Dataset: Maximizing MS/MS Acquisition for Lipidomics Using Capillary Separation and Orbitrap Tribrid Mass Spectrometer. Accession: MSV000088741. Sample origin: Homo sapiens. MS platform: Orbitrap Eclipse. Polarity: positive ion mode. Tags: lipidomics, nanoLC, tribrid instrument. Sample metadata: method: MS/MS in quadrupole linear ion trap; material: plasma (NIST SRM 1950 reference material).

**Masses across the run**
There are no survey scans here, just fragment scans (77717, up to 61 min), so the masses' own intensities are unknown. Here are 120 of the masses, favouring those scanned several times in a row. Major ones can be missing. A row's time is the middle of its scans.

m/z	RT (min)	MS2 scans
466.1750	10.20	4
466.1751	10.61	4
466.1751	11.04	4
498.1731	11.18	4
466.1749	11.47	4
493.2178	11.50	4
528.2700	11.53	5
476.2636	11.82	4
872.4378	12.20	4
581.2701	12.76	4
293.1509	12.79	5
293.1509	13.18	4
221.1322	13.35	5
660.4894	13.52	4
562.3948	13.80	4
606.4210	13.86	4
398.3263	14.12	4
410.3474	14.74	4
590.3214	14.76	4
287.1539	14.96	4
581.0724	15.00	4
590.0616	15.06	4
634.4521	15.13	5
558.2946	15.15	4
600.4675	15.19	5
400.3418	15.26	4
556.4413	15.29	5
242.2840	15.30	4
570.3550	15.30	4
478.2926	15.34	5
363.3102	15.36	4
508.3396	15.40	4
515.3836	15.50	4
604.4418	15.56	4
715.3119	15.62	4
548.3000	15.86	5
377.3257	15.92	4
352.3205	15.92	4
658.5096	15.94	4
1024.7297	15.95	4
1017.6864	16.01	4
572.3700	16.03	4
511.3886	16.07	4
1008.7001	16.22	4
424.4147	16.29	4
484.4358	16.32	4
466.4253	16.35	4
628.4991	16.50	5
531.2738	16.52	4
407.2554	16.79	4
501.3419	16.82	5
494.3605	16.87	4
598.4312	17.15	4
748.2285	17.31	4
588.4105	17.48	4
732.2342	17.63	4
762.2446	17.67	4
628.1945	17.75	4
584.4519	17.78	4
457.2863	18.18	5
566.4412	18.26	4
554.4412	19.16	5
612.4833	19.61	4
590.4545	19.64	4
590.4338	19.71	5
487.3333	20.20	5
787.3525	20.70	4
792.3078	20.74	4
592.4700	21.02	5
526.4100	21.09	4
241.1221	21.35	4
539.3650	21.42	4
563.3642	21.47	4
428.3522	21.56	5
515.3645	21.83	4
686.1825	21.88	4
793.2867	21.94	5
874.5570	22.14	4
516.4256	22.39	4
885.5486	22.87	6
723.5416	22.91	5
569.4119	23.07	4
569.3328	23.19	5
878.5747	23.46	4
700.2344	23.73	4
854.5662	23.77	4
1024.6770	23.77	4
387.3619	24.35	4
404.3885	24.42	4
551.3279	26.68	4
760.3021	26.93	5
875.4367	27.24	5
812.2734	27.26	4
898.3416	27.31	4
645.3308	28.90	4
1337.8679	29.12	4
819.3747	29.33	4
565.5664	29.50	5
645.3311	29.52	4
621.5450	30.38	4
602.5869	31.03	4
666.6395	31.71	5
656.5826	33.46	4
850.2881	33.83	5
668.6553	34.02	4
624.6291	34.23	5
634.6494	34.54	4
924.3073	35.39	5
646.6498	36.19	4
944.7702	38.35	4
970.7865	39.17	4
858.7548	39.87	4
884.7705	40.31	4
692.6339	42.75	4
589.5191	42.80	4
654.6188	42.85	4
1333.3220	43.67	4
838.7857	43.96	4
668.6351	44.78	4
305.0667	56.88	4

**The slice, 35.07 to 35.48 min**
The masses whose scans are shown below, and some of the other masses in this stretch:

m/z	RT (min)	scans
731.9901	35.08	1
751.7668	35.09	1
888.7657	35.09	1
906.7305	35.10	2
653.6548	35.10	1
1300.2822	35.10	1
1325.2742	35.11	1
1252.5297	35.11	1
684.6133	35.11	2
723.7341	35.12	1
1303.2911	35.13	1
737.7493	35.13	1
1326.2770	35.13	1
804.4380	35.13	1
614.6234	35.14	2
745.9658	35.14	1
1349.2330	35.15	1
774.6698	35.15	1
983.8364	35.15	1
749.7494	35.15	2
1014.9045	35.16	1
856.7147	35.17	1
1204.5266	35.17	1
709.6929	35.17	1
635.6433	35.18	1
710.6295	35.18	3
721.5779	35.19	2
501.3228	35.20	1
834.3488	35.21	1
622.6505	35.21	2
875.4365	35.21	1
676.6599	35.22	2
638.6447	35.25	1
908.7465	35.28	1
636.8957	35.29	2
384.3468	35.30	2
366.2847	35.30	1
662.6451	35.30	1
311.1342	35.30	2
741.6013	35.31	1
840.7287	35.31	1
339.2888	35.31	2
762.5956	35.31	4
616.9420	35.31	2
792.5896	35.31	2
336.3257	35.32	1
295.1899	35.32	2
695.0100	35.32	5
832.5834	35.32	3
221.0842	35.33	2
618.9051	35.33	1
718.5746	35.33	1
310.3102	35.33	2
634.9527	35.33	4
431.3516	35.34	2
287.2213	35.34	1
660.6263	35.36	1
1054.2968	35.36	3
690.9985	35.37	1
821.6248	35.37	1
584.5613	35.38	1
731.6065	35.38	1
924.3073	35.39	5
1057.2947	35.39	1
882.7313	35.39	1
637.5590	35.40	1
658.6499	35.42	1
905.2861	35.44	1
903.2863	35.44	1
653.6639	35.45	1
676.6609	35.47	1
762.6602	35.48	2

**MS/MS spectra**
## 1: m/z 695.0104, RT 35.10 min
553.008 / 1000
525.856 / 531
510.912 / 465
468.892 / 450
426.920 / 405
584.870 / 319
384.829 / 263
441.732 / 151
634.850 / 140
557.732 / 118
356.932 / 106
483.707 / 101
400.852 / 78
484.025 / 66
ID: Likely inorganic or metal-containing ion. Estimated probability 0.65.

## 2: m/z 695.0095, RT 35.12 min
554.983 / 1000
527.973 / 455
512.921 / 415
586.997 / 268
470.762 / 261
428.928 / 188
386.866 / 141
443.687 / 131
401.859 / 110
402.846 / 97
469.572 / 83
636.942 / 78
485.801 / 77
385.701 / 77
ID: Likely inorganic or metal-containing ion. Estimated probability 0.65.

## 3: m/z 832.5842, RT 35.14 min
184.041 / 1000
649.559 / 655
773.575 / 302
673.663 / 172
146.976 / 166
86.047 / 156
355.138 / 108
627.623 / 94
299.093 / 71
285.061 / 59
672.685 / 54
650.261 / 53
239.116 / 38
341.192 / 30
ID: Tentative composition C46H84NNaO8P+. This scan alone may not settle the call.

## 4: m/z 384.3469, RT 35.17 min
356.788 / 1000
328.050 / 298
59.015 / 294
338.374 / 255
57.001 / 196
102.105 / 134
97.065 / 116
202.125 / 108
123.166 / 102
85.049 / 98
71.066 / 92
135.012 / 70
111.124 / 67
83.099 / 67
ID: Formula: undetermined. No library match.

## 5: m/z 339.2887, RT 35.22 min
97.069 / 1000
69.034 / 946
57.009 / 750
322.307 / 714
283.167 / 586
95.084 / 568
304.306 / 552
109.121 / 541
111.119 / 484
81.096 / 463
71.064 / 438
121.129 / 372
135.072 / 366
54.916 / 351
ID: Formula: undetermined. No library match.

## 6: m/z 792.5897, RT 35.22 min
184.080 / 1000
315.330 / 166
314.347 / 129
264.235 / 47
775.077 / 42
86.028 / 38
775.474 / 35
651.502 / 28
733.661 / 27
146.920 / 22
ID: Composition C46H83NO7P+; not identified further. This scan alone may not settle the call.

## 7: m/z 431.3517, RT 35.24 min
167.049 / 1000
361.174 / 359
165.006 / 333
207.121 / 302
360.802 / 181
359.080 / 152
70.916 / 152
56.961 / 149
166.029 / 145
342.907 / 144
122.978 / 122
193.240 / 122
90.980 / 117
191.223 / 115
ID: Tentative composition C28H47O3+. Much of the strong signal is not assigned to this ion.

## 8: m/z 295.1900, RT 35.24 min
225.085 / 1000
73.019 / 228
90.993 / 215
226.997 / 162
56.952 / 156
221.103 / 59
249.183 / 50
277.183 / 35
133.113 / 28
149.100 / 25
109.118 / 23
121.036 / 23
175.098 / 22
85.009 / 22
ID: Likely siloxane background ion. This scan alone may not settle the call. Estimated probability 0.93.

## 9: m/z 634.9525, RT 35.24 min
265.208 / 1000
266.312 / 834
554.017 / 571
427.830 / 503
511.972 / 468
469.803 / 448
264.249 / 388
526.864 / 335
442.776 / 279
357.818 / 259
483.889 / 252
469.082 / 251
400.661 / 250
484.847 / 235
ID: Likely inorganic or metal-containing ion. Estimated probability 0.65.

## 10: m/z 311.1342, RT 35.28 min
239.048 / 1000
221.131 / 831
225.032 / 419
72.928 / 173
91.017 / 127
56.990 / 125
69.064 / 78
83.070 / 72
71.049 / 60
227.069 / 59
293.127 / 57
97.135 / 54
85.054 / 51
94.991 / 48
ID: Likely siloxane background ion. This scan alone may not settle the call. Estimated probability 0.93.

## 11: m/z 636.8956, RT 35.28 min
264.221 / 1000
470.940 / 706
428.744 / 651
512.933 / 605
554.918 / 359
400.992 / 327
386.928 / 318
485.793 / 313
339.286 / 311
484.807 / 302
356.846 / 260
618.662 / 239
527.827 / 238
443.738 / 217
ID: Likely inorganic or metal-containing ion. Estimated probability 0.65.

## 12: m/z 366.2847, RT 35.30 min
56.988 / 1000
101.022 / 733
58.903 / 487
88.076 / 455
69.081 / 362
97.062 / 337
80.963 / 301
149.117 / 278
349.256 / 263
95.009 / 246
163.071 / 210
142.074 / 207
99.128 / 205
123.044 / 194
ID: Mass differences fit NH3 to 349.256. Formula: undetermined. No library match.

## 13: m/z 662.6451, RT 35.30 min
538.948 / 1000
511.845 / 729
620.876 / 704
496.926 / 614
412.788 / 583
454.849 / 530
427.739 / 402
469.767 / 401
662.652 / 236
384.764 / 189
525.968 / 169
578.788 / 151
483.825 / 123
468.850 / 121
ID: Likely inorganic or metal-containing ion. Estimated probability 0.65.

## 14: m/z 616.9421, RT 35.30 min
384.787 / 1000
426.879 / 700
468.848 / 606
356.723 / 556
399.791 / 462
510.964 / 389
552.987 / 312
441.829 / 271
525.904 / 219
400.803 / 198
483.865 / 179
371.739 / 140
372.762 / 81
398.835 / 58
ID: Likely inorganic or metal-containing ion. Estimated probability 0.65.

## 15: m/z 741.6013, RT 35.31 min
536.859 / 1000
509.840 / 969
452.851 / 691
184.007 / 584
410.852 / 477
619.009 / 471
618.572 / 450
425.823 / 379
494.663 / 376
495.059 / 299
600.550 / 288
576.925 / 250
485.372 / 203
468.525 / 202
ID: Tentative composition C45H82NaO6+. This ion alone may not settle the call.

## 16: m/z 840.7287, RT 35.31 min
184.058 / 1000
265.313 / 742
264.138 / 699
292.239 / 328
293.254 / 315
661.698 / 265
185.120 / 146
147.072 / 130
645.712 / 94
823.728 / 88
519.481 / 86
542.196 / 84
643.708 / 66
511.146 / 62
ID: Tentative composition C50H98NO8+. Estimated probability 0.57.
Assigned peaks: 185.120 = C13H15N+•; 264.138 = C18H18NO+; 292.239 = C19H32O2+•; 643.708 = C46H91+

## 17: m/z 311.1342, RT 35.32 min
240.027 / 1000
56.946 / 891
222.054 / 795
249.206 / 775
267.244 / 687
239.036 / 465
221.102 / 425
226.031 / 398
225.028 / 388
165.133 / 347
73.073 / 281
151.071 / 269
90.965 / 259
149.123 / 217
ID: Likely siloxane background ion. This scan alone may not settle the call. Estimated probability 0.93.

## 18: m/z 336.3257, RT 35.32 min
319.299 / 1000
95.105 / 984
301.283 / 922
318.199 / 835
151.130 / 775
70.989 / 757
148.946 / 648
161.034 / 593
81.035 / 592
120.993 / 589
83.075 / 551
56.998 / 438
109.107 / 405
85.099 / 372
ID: Tentative composition C22H42NO+. The call may need more than this one scan.

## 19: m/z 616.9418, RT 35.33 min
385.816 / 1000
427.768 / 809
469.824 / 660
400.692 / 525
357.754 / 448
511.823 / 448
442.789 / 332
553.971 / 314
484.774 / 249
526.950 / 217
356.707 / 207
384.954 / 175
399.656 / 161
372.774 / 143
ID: Likely inorganic or metal-containing ion. Estimated probability 0.65.

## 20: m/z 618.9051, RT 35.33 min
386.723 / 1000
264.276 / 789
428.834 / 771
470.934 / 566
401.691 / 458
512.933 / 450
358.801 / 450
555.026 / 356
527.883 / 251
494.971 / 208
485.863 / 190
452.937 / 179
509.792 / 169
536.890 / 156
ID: Likely inorganic or metal-containing ion. Estimated probability 0.65.

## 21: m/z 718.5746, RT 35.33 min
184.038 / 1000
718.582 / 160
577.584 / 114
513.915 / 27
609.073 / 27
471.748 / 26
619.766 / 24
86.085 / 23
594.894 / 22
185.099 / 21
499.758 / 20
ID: Tentative composition C40H81NO7P+.

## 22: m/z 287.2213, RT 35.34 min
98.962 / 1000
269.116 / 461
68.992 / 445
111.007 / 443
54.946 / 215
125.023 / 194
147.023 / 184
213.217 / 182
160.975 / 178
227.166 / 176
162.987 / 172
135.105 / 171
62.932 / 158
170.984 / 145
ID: Formula: undetermined. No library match.

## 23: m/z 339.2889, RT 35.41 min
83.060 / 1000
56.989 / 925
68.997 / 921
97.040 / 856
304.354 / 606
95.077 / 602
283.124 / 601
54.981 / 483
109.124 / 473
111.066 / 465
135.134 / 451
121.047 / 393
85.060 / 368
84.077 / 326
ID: Formula: undetermined. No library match.

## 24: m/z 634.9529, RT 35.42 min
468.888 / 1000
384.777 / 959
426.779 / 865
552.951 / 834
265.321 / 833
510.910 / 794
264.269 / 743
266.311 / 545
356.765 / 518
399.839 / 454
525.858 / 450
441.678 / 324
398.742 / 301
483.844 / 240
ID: Likely inorganic or metal-containing ion. Estimated probability 0.65.

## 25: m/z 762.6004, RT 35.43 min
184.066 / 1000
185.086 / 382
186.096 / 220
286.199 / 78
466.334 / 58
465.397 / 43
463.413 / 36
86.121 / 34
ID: Tentative composition C42H85NO8P+.

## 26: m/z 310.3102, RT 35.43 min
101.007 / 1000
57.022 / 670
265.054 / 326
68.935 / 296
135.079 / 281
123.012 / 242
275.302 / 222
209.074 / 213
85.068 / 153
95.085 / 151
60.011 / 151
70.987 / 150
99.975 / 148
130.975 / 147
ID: Formula: undetermined. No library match.

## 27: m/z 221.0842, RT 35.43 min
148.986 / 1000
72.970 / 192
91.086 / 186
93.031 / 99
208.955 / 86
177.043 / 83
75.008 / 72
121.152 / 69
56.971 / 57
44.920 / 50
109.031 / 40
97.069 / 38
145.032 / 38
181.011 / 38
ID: Formula: undetermined. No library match.

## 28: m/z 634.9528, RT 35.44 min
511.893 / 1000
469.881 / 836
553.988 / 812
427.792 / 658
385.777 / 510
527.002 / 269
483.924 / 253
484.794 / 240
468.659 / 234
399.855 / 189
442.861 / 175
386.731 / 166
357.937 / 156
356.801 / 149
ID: Likely inorganic or metal-containing ion. Estimated probability 0.65.

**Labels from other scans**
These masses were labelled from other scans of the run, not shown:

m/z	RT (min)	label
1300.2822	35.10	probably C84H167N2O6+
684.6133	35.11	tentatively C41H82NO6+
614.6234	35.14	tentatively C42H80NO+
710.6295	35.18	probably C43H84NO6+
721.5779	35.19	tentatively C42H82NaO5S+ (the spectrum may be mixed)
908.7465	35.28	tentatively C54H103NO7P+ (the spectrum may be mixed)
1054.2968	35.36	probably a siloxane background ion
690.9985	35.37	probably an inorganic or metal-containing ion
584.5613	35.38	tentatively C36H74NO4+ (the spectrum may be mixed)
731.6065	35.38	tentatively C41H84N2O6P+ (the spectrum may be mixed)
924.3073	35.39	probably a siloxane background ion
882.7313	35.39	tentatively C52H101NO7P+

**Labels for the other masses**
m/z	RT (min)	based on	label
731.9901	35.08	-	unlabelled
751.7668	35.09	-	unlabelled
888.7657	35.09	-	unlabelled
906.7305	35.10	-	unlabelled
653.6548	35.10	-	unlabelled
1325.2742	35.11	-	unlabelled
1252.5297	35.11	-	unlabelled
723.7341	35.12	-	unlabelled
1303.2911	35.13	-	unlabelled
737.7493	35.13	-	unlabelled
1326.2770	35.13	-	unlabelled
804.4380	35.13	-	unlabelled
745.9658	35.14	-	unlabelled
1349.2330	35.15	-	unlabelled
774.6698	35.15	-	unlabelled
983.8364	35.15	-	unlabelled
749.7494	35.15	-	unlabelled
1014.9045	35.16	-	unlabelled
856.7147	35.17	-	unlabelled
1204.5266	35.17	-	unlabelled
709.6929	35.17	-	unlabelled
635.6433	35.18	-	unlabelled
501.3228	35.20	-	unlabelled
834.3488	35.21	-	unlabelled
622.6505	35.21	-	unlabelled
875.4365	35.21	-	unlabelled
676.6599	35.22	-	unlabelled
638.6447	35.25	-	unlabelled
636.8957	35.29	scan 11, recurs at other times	probably an inorganic or metal-containing ion (perhaps background, or a peak's tail)
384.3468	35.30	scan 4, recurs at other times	unlabelled (perhaps background, or a peak's tail)
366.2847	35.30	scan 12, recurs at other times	unlabelled (perhaps background, or a peak's tail)
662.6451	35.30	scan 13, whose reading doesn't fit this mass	unlabelled
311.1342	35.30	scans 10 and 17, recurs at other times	probably a siloxane background ion (perhaps background, or a peak's tail)
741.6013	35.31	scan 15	tentatively C45H82NaO6+
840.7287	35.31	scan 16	tentatively C50H98NO8+
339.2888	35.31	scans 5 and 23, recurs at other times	unlabelled (perhaps background, or a peak's tail)
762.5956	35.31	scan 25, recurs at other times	tentatively C42H85NO8P+ (perhaps background, or a peak's tail)
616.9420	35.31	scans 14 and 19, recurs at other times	probably an inorganic or metal-containing ion (perhaps background, or a peak's tail)
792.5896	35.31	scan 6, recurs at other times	probably C46H83NO7P+ (perhaps background, or a peak's tail)
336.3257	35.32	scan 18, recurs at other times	tentatively C22H42NO+ (perhaps background, or a peak's tail)
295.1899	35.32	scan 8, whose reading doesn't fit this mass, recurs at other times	unlabelled (perhaps background, or a peak's tail)
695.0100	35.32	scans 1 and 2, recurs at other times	probably an inorganic or metal-containing ion (perhaps background, or a peak's tail)
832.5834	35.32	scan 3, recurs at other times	tentatively C46H84NNaO8P+ (perhaps background, or a peak's tail)
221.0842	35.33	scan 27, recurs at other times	unlabelled (perhaps background, or a peak's tail)
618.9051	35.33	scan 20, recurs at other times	probably an inorganic or metal-containing ion (perhaps background, or a peak's tail)
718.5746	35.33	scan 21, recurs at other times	tentatively C40H81NO7P+ (perhaps background, or a peak's tail)
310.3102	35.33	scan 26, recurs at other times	unlabelled (perhaps background, or a peak's tail)
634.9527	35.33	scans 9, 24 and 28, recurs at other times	probably an inorganic or metal-containing ion (perhaps background, or a peak's tail)
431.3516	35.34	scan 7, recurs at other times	tentatively C28H47O3+ (the spectrum may be mixed) (perhaps background, or a peak's tail)
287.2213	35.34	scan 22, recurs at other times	unlabelled (perhaps background, or a peak's tail)
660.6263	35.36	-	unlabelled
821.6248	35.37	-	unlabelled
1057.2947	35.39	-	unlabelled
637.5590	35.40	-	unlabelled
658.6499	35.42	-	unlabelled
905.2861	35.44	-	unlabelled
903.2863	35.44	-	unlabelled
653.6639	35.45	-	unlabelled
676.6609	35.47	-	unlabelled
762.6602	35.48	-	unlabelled